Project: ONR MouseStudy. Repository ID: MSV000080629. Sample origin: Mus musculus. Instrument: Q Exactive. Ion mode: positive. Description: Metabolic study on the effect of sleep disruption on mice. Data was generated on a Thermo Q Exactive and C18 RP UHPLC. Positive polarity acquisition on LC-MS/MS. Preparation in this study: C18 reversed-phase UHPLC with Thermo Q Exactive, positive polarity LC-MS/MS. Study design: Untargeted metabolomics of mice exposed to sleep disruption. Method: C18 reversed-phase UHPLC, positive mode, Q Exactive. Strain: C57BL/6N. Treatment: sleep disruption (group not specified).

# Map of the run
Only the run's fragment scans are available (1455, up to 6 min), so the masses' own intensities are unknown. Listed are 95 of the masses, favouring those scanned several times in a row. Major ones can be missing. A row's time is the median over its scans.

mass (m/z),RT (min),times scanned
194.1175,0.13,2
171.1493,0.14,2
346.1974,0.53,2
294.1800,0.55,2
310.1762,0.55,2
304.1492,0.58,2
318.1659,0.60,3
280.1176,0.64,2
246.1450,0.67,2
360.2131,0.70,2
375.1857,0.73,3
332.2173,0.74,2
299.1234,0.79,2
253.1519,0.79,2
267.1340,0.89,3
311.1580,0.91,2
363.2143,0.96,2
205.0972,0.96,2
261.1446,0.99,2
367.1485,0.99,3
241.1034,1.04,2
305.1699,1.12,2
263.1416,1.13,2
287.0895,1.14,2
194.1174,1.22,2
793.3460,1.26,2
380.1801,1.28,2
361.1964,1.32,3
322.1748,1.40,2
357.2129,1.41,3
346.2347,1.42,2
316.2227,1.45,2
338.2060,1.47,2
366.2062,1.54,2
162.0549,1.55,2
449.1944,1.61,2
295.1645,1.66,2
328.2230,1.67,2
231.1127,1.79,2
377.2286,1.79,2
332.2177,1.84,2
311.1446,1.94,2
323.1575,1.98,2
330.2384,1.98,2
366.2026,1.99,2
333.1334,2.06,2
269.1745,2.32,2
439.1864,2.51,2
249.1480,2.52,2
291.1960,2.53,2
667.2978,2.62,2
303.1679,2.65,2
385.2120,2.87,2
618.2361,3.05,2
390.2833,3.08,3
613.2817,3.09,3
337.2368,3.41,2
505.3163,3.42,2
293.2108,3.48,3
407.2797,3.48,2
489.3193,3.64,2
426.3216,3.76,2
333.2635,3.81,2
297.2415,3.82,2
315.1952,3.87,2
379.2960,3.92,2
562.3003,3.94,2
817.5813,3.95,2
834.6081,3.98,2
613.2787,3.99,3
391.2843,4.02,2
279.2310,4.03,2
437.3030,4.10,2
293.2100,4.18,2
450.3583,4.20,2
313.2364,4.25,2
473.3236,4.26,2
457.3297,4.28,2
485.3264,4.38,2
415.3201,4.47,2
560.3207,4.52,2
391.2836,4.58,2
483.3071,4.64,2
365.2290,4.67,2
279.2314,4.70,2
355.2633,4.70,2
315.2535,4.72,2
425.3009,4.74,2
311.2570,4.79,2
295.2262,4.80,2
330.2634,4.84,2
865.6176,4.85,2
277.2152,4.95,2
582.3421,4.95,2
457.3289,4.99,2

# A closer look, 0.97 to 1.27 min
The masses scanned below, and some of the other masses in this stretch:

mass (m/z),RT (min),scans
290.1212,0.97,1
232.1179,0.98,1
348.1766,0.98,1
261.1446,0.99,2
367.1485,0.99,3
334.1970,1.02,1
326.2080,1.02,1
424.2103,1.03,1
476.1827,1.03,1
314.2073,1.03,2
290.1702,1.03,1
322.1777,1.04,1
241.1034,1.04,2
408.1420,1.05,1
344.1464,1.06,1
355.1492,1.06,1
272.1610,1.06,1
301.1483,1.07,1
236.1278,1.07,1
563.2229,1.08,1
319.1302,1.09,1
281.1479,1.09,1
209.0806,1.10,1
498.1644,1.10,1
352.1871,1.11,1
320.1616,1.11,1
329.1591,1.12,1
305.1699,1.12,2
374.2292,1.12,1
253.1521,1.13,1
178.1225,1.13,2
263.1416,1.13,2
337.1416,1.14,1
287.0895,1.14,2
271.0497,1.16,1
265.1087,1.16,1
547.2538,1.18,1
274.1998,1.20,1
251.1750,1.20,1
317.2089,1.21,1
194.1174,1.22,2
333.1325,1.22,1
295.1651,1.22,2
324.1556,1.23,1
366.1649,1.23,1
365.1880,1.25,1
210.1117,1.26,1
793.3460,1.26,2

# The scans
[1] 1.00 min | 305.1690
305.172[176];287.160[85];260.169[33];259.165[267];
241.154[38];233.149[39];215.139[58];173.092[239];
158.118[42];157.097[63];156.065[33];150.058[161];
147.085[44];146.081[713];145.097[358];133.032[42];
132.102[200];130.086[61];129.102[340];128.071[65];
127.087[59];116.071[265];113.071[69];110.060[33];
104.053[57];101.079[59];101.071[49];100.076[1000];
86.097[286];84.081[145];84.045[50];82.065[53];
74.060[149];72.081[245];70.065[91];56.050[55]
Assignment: Ion C13H25N2O6+, likely [M+H]+ of C13H24N2O6; structure open. Estimated probability 0.95. Likely class: Carboxylic acids and derivatives.
Fragment ions:
  m/z 305.172 C13H25N2O6+ precursor
  m/z 287.160 C13H23N2O5+ (H2O lost)
  m/z 259.165 C12H23N2O4+ (CH2O2 lost)
  m/z 215.139 C10H19N2O3+ (C3H6O3 lost)
  m/z 173.092 C7H13N2O3+
  m/z 158.118 C8H16NO2+
  m/z 157.097 C7H13N2O2+
  m/z 146.081 C6H12NO3+
  m/z 145.097 C6H13N2O2+
  m/z 132.102 C6H14NO2+
  m/z 130.086 C6H12NO2+
  m/z 129.102 C6H13N2O+
  m/z 128.071 C6H10NO2+
  m/z 127.087 C6H11N2O+
  m/z 116.071 C5H10NO2+
  m/z 113.071 C5H9N2O+
  m/z 101.071 C4H9N2O+
  m/z 100.076 C5H10NO+
  m/z 86.097 C5H12N+
  m/z 84.081 C5H10N+
  m/z 84.045 C4H6NO+
  m/z 82.065 C5H8N+
  m/z 74.060 C3H8NO+
  m/z 72.081 C4H10N+
  m/z 70.065 C4H8N+
  m/z 56.050 C3H6N+
Candidates for C13H24N2O6 [M+H]+, with the chance of each:
  CCC(C)C(NC(=O)C(NC(C)C(=O)O)C(C)O)C(=O)O (in silico) (0.05)
  CCC(C)C(NC(=O)C(C)NC(C(=O)O)C(C)O)C(=O)O (in silico) (0.05)
  not listed (0.90)

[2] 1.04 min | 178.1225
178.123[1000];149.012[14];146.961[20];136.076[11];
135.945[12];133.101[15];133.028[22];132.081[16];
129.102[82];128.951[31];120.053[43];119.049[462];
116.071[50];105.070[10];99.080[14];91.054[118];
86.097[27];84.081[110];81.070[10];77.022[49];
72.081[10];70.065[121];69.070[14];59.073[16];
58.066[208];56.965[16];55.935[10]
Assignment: Ion formula C11H16NO+; adduct and structure open. Possibly formed in the source. Estimated probability 1.00.
Fragment ions:
  m/z 178.123 C11H16NO+ precursor
  m/z 119.049 C8H7O+ (C3H9N lost)
  m/z 91.054 C7H7+ (C4H9NO lost)
  m/z 86.097 C5H12N+ (C6H4O lost)
  m/z 84.081 C5H10N+ (C6H6O lost)
  m/z 70.065 C4H8N+
  m/z 58.066 C3H8N+

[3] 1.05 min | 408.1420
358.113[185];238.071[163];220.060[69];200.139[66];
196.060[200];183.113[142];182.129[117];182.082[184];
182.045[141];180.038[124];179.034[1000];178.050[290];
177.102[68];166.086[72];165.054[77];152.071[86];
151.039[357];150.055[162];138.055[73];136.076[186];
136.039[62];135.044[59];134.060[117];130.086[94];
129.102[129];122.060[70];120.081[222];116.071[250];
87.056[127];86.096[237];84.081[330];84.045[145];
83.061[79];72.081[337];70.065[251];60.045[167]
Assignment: Small ions: 136.076 C8H10NO+, 120.081 C8H10N+, 116.071 C5H10NO2+, 87.056 C3H7N2O+, 86.096 C5H12N+, 84.081 C5H10N+, 84.045 C4H6NO+, 83.061 C4H7N2+, 72.081 C4H10N+, 70.065 C4H8N+, 60.045 C2H6NO+. Possible markers: 136.076 (tyrosine immonium), 120.081 (phenylalanine immonium), 86.096 (leucine or isoleucine immonium).

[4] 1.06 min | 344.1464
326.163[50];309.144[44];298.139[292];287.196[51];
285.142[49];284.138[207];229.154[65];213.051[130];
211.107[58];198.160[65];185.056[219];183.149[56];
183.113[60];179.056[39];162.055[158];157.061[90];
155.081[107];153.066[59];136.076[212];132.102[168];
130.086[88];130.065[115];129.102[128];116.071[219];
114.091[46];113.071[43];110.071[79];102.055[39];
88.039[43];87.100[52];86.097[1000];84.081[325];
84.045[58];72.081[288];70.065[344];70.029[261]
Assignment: Ion C14H22N3O7+, likely [M+H]+ of C14H21N3O7; structure open. A better scan would help confirm this. Estimated probability 0.71.
Fragment ions:
  m/z 298.139 C13H20N3O5+ (CH2O2 lost)
  m/z 284.138 C13H20N2O5+•
  m/z 229.154 C11H21N2O3+
  m/z 213.051 C8H9N2O5+
  m/z 211.107 C10H15N2O3+
  m/z 198.160 C10H20N3O+
  m/z 185.056 C7H9N2O4+
  m/z 183.149 C10H19N2O+
  m/z 183.113 C9H15N2O2+
  m/z 162.055 C9H8NO2+
  m/z 157.061 C6H9N2O3+
  m/z 155.081 C7H11N2O2+
  m/z 153.066 C7H9N2O2+
  m/z 136.076 C8H10NO+
  m/z 132.102 C6H14NO2+
  m/z 130.086 C6H12NO2+
  m/z 130.065 C9H8N+
  m/z 129.102 C6H13N2O+
  m/z 116.071 C5H10NO2+
  m/z 114.091 C6H12NO+
  m/z 113.071 C5H9N2O+
  m/z 110.071 C5H8N3+
  m/z 88.039 C3H6NO2+
  m/z 86.097 C5H12N+
  m/z 84.081 C5H10N+
  m/z 84.045 C4H6NO+
  m/z 72.081 C4H10N+
  m/z 70.065 C4H8N+
  m/z 70.029 C3H4NO+

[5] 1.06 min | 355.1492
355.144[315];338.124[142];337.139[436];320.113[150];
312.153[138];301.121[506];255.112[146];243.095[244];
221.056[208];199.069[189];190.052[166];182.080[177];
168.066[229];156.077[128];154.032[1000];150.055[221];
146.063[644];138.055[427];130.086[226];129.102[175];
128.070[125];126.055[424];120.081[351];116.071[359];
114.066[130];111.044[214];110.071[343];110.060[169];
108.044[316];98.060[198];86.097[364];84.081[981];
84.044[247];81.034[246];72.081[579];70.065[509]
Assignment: Ion C16H23N2O7+, likely [M+H]+ of C16H22N2O7; structure open. Estimated probability 0.80.
Fragment ions:
  m/z 338.124 C16H20NO7+ (NH3 lost)
  m/z 337.139 C16H21N2O6+ (H2O lost)
  m/z 320.113 C16H18NO6+ (H2O + NH3 lost)
  m/z 255.112 C15H15N2O2+
  m/z 221.056 C10H9N2O4+
  m/z 182.080 C9H12NO3+
  m/z 168.066 C8H10NO3+
  m/z 150.055 C8H8NO2+
  m/z 138.055 C7H8NO2+
  m/z 130.086 C6H12NO2+
  m/z 129.102 C6H13N2O+
  m/z 128.070 C6H10NO2+
  m/z 126.055 C6H8NO2+
  m/z 120.081 C8H10N+
  m/z 116.071 C5H10NO2+
  m/z 111.044 C6H7O2+
  m/z 110.060 C6H8NO+
  m/z 108.044 C6H6NO+
  m/z 98.060 C5H8NO+
  m/z 86.097 C5H12N+
  m/z 84.081 C5H10N+
  m/z 84.044 C4H6NO+
  m/z 81.034 C5H5O+
  m/z 72.081 C4H10N+
  m/z 70.065 C4H8N+

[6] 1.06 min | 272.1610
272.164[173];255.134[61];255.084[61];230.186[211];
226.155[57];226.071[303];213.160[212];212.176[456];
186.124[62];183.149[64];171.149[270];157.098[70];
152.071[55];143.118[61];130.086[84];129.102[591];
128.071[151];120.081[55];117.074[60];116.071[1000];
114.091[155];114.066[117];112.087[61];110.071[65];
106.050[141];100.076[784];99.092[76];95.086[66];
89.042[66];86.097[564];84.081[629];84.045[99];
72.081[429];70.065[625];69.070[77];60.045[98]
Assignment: Tentative composition C12H22N3O4+. A better scan would help confirm this. Estimated probability 0.57.
Fragment ions:
  m/z 255.134 C12H19N2O4+ (NH3 lost)
  m/z 226.155 C11H20N3O2+ (CH2O2 lost)
  m/z 213.160 C11H21N2O2+ (CHNO2 lost)
  m/z 186.124 C8H16N3O2+ (C4H6O2 lost)
  m/z 183.149 C10H19N2O+ (C2H3NO3 lost)
  m/z 171.149 C9H19N2O+
  m/z 157.098 C7H13N2O2+
  m/z 152.071 C8H10NO2+
  m/z 143.118 C7H15N2O+
  m/z 130.086 C6H12NO2+
  m/z 129.102 C6H13N2O+
  m/z 128.071 C6H10NO2+
  m/z 120.081 C8H10N+
  m/z 116.071 C5H10NO2+
  m/z 114.091 C6H12NO+
  m/z 114.066 C4H8N3O+
  m/z 112.087 C5H10N3+
  m/z 110.071 C5H8N3+
  m/z 106.050 C3H8NO3+
  m/z 100.076 C5H10NO+
  m/z 99.092 C5H11N2+
  m/z 95.086 C7H11+
  m/z 86.097 C5H12N+
  m/z 84.081 C5H10N+
  m/z 84.045 C4H6NO+
  m/z 72.081 C4H10N+
  m/z 70.065 C4H8N+
  m/z 69.070 C5H9+
  m/z 60.045 C2H6NO+

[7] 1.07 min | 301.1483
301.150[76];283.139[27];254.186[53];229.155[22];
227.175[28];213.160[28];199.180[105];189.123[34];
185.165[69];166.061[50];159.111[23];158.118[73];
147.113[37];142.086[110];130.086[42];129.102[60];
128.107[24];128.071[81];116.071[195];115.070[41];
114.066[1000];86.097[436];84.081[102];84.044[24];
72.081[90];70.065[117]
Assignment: Ion C12H21N4O5+, likely [M+H]+ of C12H20N4O5; structure open. Estimated probability 0.84.
Fragment ions:
  m/z 301.150 C12H21N4O5+ precursor
  m/z 185.165 C10H21N2O+
  m/z 166.061 C7H8N3O2+
  m/z 158.118 C8H16NO2+
  m/z 142.086 C7H12NO2+
  m/z 130.086 C6H12NO2+
  m/z 129.102 C6H13N2O+
  m/z 128.071 C6H10NO2+
  m/z 114.066 C4H8N3O+
  m/z 86.097 C5H12N+
  m/z 84.081 C5H10N+
  m/z 72.081 C4H10N+
  m/z 70.065 C4H8N+

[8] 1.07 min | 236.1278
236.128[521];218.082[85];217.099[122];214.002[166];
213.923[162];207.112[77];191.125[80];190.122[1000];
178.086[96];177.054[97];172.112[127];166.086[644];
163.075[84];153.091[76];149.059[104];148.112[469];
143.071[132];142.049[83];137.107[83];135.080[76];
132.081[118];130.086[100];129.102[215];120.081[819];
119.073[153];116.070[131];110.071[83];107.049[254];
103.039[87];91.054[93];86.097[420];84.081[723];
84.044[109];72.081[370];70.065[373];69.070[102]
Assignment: Ion C13H18NO3+, likely [M+H]+ of C13H17NO3; structure open. Estimated probability 0.91. Likely class: Carboxylic acids and derivatives.
Fragment ions:
  m/z 236.128 C13H18NO3+ precursor
  m/z 190.122 C12H16NO+ (CH2O2 lost)
  m/z 178.086 C10H12NO2+ (C3H6O lost)
  m/z 177.054 C10H9O3+ (C3H9N lost)
  m/z 172.112 C12H14N+ (CH2O2 + H2O lost)
  m/z 166.086 C9H12NO2+ (C4H6O lost)
  m/z 163.075 C10H11O2+ (C3H7NO lost)
  m/z 153.091 C9H13O2+ (C4H5NO lost)
  m/z 149.059 C9H9O2+ (C4H9NO lost)
  m/z 148.112 C10H14N+ (C3H4O3 lost)
  m/z 143.071 C7H11O3+ (C6H7N lost)
  m/z 142.049 C6H8NO3+ (C7H10 lost)
  m/z 135.080 C9H11O+
  m/z 132.081 C9H10N+
  m/z 130.086 C6H12NO2+
  m/z 120.081 C8H10N+
  m/z 119.073 C8H9N+•
  m/z 116.070 C5H10NO2+
  m/z 107.049 C7H7O+
  m/z 103.039 C4H7O3+
  m/z 91.054 C7H7+
  m/z 86.097 C5H12N+
  m/z 84.081 C5H10N+
  m/z 84.044 C4H6NO+
  m/z 72.081 C4H10N+
  m/z 70.065 C4H8N+
  m/z 69.070 C5H9+
Candidates for C13H17NO3 [M+H]+, with the chance of each:
  2-(2-methylpropanoylamino)-3-phenylpropanoic acid, CC(C)C(=O)NC(Cc1ccccc1)C(=O)O (0.08)
  CC(=O)C(C)NC(Cc1ccccc1)C(=O)O (in silico) (0.06)
  Phe-C4:0, CCCC(=O)NC(Cc1ccccc1)C(=O)O (0.05)
  not listed (0.81)

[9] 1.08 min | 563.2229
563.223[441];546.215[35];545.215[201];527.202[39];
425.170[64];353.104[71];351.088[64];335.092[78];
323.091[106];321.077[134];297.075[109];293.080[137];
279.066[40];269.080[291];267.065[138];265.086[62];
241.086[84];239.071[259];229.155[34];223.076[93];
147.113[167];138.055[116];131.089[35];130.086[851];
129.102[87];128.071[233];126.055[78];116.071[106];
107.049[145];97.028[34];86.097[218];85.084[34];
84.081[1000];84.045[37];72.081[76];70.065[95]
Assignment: Ion C27H35N2O11+, likely [M+H]+ of C27H34N2O11; structure open. Estimated probability 0.71.
Fragment ions:
  m/z 563.223 C27H35N2O11+ precursor
  m/z 545.215 C27H33N2O10+ (H2O lost)
  m/z 425.170 C23H25N2O6+
  m/z 353.104 C20H17O6+
  m/z 323.091 C19H15O5+
  m/z 297.075 C17H13O5+
  m/z 293.080 C18H13O4+
  m/z 269.080 C16H13O4+
  m/z 267.065 C16H11O4+
  m/z 265.086 C17H13O3+
  m/z 241.086 C15H13O3+
  m/z 239.071 C15H11O3+
  m/z 223.076 C15H11O2+
  m/z 147.113 C6H15N2O2+
  m/z 138.055 C7H8NO2+
  m/z 130.086 C6H12NO2+
  m/z 129.102 C6H13N2O+
  m/z 128.071 C6H10NO2+
  m/z 126.055 C6H8NO2+
  m/z 116.071 C5H10NO2+
  m/z 107.049 C7H7O+
  m/z 86.097 C5H12N+
  m/z 84.081 C5H10N+
  m/z 72.081 C4H10N+
  m/z 70.065 C4H8N+

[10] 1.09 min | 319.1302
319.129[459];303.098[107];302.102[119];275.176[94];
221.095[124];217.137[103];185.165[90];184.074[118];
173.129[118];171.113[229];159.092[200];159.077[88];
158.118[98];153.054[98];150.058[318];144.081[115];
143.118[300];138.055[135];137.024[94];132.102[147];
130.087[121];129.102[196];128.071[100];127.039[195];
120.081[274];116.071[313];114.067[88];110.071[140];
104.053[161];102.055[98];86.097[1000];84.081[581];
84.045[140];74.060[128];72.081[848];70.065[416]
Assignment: Small ions: 159.092 C10H11N2+, 144.081 C10H10N+, 130.087 C6H12NO2+, 120.081 C8H10N+, 116.071 C5H10NO2+, 102.055 C4H8NO2+, 86.097 C5H12N+, 84.081 C5H10N+, 84.045 C4H6NO+, 74.060 C3H8NO+, 72.081 C4H10N+, 70.065 C4H8N+. Possible markers: 159.092 (tryptophan immonium), 120.081 (phenylalanine immonium), 84.081 (lysine or pipecolate immonium). Tentative formulas, best first: C13H23N2O5S+ 0.34.

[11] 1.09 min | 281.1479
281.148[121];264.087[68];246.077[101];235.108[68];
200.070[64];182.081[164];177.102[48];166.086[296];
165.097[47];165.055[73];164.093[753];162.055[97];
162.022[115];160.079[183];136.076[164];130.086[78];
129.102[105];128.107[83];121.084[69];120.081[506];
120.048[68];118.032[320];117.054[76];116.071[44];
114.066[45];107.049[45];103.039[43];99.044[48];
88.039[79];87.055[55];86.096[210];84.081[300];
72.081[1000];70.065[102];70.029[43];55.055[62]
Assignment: Tentative composition C14H21N2O4+. A better scan would help confirm this. Estimated probability 0.78.
Fragment ions:
  m/z 281.148 C14H21N2O4+ precursor
  m/z 235.108 C12H15N2O3+ (C2H6O lost)
  m/z 200.070 C12H10NO2+
  m/z 182.081 C9H12NO3+ (C5H9NO lost)
  m/z 177.102 C10H13N2O+
  m/z 166.086 C9H12NO2+
  m/z 165.055 C9H9O3+
  m/z 162.055 C9H8NO2+
  m/z 136.076 C8H10NO+
  m/z 130.086 C6H12NO2+
  m/z 129.102 C6H13N2O+
  m/z 128.107 C7H14NO+
  m/z 120.081 C8H10N+
  m/z 117.054 C5H9O3+
  m/z 116.071 C5H10NO2+
  m/z 107.049 C7H7O+
  m/z 103.039 C4H7O3+
  m/z 99.044 C5H7O2+
  m/z 88.039 C3H6NO2+
  m/z 87.055 C3H7N2O+
  m/z 86.096 C5H12N+
  m/z 84.081 C5H10N+
  m/z 72.081 C4H10N+
  m/z 70.065 C4H8N+
  m/z 70.029 C3H4NO+
  m/z 55.055 C4H7+

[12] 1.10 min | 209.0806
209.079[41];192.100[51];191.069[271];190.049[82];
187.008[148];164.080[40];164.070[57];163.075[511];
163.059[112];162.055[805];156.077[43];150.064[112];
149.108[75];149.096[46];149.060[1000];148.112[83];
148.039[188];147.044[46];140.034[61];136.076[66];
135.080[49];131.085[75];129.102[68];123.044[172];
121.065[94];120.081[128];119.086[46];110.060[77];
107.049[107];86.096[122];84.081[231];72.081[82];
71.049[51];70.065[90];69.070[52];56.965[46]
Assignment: Mass differences fit H2O to 191.069, CH2O2 to 163.075, C2H4O2 to 149.060. Small ions: 140.034 C6H6NO3+, 131.085 C10H11+, 72.081 C4H10N+, 71.049 C4H7O+, 70.065 C4H8N+, 69.070 C5H9+.

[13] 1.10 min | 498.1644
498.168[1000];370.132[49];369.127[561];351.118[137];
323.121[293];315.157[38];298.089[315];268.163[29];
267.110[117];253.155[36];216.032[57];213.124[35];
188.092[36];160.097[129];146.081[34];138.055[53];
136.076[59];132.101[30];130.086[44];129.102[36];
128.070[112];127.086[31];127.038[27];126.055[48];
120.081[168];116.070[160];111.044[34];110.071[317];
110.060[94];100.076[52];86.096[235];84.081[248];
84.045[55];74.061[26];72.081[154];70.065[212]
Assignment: Small ions: 146.081 C6H12NO3+, 120.081 C8H10N+, 116.070 C5H10NO2+, 86.096 C5H12N+, 84.081 C5H10N+, 84.045 C4H6NO+, 72.081 C4H10N+, 70.065 C4H8N+. Possible markers: 120.081 (phenylalanine immonium), 86.096 (leucine or isoleucine immonium), 84.081 (lysine or pipecolate immonium).

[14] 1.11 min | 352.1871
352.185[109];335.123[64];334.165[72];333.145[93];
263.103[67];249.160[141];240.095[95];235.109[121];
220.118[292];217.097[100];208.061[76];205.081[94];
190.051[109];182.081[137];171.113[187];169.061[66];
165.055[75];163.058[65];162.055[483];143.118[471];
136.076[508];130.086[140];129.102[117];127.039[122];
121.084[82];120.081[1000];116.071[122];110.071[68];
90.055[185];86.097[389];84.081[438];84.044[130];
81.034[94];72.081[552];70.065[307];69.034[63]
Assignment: Ion C17H26N3O5+, likely [M+H]+ of C17H25N3O5; structure open. A better scan would help confirm this. Estimated probability 0.78.
Fragment ions:
  m/z 352.185 C17H26N3O5+ precursor
  m/z 263.103 C13H15N2O4+ (C4H11NO lost)
  m/z 249.160 C14H21N2O2+
  m/z 235.109 C12H15N2O3+
  m/z 220.118 C9H18NO5+
  m/z 217.097 C12H13N2O2+
  m/z 208.061 C10H10NO4+
  m/z 205.081 C7H13N2O5+
  m/z 190.051 C10H8NO3+
  m/z 182.081 C9H12NO3+
  m/z 171.113 C8H15N2O2+
  m/z 169.061 C7H9N2O3+
  m/z 165.055 C9H9O3+
  m/z 162.055 C9H8NO2+
  m/z 143.118 C7H15N2O+
  m/z 136.076 C8H10NO+
  m/z 130.086 C6H12NO2+
  m/z 129.102 C6H13N2O+
  m/z 127.039 C6H7O3+
  m/z 120.081 C8H10N+
  m/z 116.071 C5H10NO2+
  m/z 110.071 C5H8N3+
  m/z 90.055 C3H8NO2+
  m/z 86.097 C5H12N+
  m/z 84.081 C5H10N+
  m/z 84.044 C4H6NO+
  m/z 81.034 C5H5O+
  m/z 72.081 C4H10N+
  m/z 70.065 C4H8N+
  m/z 69.034 C4H5O+
Candidates for C17H25N3O5 [M+H]+, with the chance of each:
  Val-Ala-Tyr, CC(NC(=O)C(N)C(C)C)C(=O)NC(Cc1ccc(O)cc1)C(=O)O (0.26)
  not listed (0.74)

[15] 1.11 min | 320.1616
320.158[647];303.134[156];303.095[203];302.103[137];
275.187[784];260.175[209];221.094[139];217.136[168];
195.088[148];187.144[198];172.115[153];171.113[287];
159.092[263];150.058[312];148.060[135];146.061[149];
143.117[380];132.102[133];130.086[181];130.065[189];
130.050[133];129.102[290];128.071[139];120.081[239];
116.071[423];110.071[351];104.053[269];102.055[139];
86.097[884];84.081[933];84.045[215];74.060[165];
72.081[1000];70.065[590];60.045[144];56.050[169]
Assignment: Tentative composition C16H22N3O4+. Estimated probability 0.72.
Fragment ions:
  m/z 320.158 C16H22N3O4+ precursor
  m/z 303.134 C16H19N2O4+ (NH3 lost)
  m/z 221.094 C14H11N3+•
  m/z 171.113 C8H15N2O2+
  m/z 159.092 C10H11N2+
  m/z 148.060 C5H10NO4+
  m/z 146.061 C9H8NO+
  m/z 143.117 C7H15N2O+
  m/z 132.102 C6H14NO2+
  m/z 130.086 C6H12NO2+
  m/z 130.065 C9H8N+
  m/z 130.050 C5H8NO3+
  m/z 129.102 C6H13N2O+
  m/z 128.071 C6H10NO2+
  m/z 120.081 C8H10N+
  m/z 116.071 C5H10NO2+
  m/z 110.071 C5H8N3+
  m/z 102.055 C4H8NO2+
  m/z 86.097 C5H12N+
  m/z 84.081 C5H10N+
  m/z 84.045 C4H6NO+
  m/z 74.060 C3H8NO+
  m/z 72.081 C4H10N+
  m/z 70.065 C4H8N+
  m/z 60.045 C2H6NO+
  m/z 56.050 C3H6N+

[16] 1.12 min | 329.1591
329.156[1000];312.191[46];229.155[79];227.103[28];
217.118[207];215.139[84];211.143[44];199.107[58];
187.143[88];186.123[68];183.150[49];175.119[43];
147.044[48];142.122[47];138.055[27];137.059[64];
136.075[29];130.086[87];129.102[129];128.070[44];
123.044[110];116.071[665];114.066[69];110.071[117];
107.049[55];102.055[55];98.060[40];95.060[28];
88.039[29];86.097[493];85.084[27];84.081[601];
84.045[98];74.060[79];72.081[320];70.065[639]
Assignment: Small ions: 116.071 C5H10NO2+, 102.055 C4H8NO2+, 86.097 C5H12N+, 84.081 C5H10N+, 84.045 C4H6NO+, 74.060 C3H8NO+, 72.081 C4H10N+, 70.065 C4H8N+. Possible markers: 86.097 (leucine or isoleucine immonium), 84.081 (lysine or pipecolate immonium), 70.065 (proline immonium).

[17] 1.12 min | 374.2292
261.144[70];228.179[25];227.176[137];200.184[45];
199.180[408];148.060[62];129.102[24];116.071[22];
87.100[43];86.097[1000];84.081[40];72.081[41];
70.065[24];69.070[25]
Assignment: Tentatively Ile-Ile-Glu, CCC(C)C(N)C(=O)NC(C(=O)NC(CCC(=O)O)C(=O)O)C(C)CC or a related isomer (C17H31N3O6, [M+H]+). Estimated probability 0.51.
Fragment ions:
  m/z 261.144 C11H21N2O5+
  m/z 227.176 C12H23N2O2+
  m/z 199.180 C11H23N2O+
  m/z 148.060 C5H10NO4+
  m/z 86.097 C5H12N+
  m/z 72.081 C4H10N+
Candidates for C17H31N3O6 [M+H]+, with the chance of each:
  Ile-Ile-Glu, CCC(C)C(N)C(=O)NC(C(=O)NC(CCC(=O)O)C(=O)O)C(C)CC (0.16)
  Leu-Leu-Glu, CC(C)CC(N)C(=O)NC(CC(C)C)C(=O)NC(CCC(=O)O)C(=O)O (0.10)
  Ile-Leu-Glu, CCC(C)C(N)C(=O)NC(CC(C)C)C(=O)NC(CCC(=O)O)C(=O)O (0.07)
  Leu-Ile-Glu, CCC(C)C(NC(=O)C(N)CC(C)C)C(=O)NC(CCC(=O)O)C(=O)O (0.05)
  not listed (0.62)

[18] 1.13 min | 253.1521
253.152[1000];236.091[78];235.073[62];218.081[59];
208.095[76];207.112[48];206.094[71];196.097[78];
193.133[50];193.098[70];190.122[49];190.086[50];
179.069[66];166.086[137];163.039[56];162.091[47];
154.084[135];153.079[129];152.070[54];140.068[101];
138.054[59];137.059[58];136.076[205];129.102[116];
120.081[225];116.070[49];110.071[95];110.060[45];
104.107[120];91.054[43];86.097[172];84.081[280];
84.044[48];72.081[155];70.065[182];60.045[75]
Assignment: Ion C11H22N2NaO3+, likely [M+Na]+ of C11H22N2O3; structure open. Estimated probability 0.76. Likely class: Carboxylic acids and derivatives.
Fragment ions:
  m/z 253.152 C11H22N2NaO3+ precursor
  m/z 208.095 C9H15NNaO3+ (C2H7N lost)
  m/z 193.133 C11H17N2O+
  m/z 166.086 C9H12NO2+
  m/z 162.091 C10H12NO+
  m/z 154.084 C6H13NNaO2+ (C5H9NO lost)
  m/z 153.079 C8H11NO2+•
  m/z 152.070 C8H10NO2+
  m/z 140.068 C5H11NNaO2+
  m/z 138.054 C7H8NO2+
  m/z 137.059 C8H9O2+
  m/z 136.076 C8H10NO+
  m/z 129.102 C6H13N2O+
  m/z 120.081 C8H10N+
  m/z 116.070 C5H10NO2+
  m/z 110.060 C6H8NO+
  m/z 104.107 C5H14NO+
  m/z 91.054 C7H7+
  m/z 86.097 C5H12N+
  m/z 84.081 C5H10N+
  m/z 84.044 C4H6NO+
  m/z 72.081 C4H10N+
  m/z 70.065 C4H8N+
  m/z 60.045 C2H6NO+

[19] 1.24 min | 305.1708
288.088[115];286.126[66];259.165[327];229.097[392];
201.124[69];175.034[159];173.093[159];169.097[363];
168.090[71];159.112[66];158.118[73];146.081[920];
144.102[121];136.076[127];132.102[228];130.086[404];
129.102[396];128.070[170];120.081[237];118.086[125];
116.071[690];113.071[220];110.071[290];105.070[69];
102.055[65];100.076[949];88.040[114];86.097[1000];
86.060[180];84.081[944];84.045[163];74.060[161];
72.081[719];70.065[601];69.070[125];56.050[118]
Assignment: Ion C13H25N2O6+, likely [M+H]+ of C13H24N2O6; structure open. Estimated probability 0.76. Likely class: Carboxylic acids and derivatives.
Fragment ions:
  m/z 259.165 C12H23N2O4+ (CH2O2 lost)
  m/z 201.124 C9H17N2O3+
  m/z 175.034 C5H7N2O5+
  m/z 173.093 C7H13N2O3+
  m/z 169.097 C8H13N2O2+
  m/z 159.112 C7H15N2O2+
  m/z 158.118 C8H16NO2+
  m/z 146.081 C6H12NO3+
  m/z 144.102 C7H14NO2+
  m/z 136.076 C8H10NO+
  m/z 132.102 C6H14NO2+
  m/z 130.086 C6H12NO2+
  m/z 129.102 C6H13N2O+
  m/z 128.070 C6H10NO2+
  m/z 120.081 C8H10N+
  m/z 118.086 C5H12NO2+
  m/z 116.071 C5H10NO2+
  m/z 113.071 C5H9N2O+
  m/z 105.070 C8H9+
  m/z 102.055 C4H8NO2+
  m/z 100.076 C5H10NO+
  m/z 88.040 C3H6NO2+
  m/z 86.097 C5H12N+
  m/z 86.060 C4H8NO+
  m/z 84.081 C5H10N+
  m/z 84.045 C4H6NO+
  m/z 74.060 C3H8NO+
  m/z 72.081 C4H10N+
  m/z 70.065 C4H8N+
  m/z 69.070 C5H9+
  m/z 56.050 C3H6N+

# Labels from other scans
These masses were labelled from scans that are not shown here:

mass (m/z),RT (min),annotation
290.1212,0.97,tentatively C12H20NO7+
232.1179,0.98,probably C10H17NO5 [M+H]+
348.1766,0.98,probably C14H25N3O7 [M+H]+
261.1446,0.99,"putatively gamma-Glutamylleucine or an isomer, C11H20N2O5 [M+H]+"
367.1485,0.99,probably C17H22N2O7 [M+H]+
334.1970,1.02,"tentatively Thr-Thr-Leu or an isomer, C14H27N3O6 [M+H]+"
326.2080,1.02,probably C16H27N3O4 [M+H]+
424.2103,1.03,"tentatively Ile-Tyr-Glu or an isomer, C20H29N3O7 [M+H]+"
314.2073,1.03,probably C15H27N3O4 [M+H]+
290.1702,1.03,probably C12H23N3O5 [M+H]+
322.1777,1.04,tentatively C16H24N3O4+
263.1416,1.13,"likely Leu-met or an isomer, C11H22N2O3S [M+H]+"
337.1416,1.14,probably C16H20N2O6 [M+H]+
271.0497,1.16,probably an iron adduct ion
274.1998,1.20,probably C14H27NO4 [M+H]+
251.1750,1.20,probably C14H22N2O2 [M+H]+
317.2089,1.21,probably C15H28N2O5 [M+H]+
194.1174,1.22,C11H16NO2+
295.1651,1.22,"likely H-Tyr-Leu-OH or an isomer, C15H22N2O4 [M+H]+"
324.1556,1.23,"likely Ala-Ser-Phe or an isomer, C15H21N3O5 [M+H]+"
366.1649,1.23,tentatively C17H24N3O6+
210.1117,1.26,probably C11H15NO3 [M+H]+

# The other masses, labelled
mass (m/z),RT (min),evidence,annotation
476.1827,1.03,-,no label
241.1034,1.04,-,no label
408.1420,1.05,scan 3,no label
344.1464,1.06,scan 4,probably C14H21N3O7 [M+H]+
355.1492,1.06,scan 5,probably C16H22N2O7 [M+H]+
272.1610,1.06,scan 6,tentatively C12H22N3O4+
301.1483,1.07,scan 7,probably C12H20N4O5 [M+H]+
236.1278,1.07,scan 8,probably C13H17NO3 [M+H]+
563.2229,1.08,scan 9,probably C27H34N2O11 [M+H]+
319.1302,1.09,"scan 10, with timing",probably [M+H-H2O]+ of the molecule that gives 337.1416 (C16H20N2O6)
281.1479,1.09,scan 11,tentatively C14H21N2O4+
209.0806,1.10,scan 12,no label
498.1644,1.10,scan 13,no label
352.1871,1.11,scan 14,probably C17H25N3O5 [M+H]+
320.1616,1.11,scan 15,tentatively C16H22N3O4+
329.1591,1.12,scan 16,no label
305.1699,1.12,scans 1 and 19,probably C13H24N2O6 [M+H]+
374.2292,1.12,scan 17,"tentatively Ile-Ile-Glu or an isomer, C17H31N3O6 [M+H]+"
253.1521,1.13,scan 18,probably C11H22N2O3 [M+Na]+
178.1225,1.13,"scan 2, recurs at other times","C11H16NO+ (perhaps background, or a peak's tail)"
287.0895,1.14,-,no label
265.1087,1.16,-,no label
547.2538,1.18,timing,probably [2M+Na]+ of the molecule that gives 263.1416 (likely Leu-met or an isomer)
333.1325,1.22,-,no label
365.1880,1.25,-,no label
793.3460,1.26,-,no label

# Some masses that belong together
- At 1.13 min, 2 masses probably come from one molecule, likely Leu-met or an isomer (C11H22N2O3S): 263.1416 [M+H]+ and 547.2538 [2M+Na]+.
- At 1.14 min, 2 masses probably come from one molecule, C16H20N2O6: 337.1416 [M+H]+ and 319.1302 [M+H-H2O]+.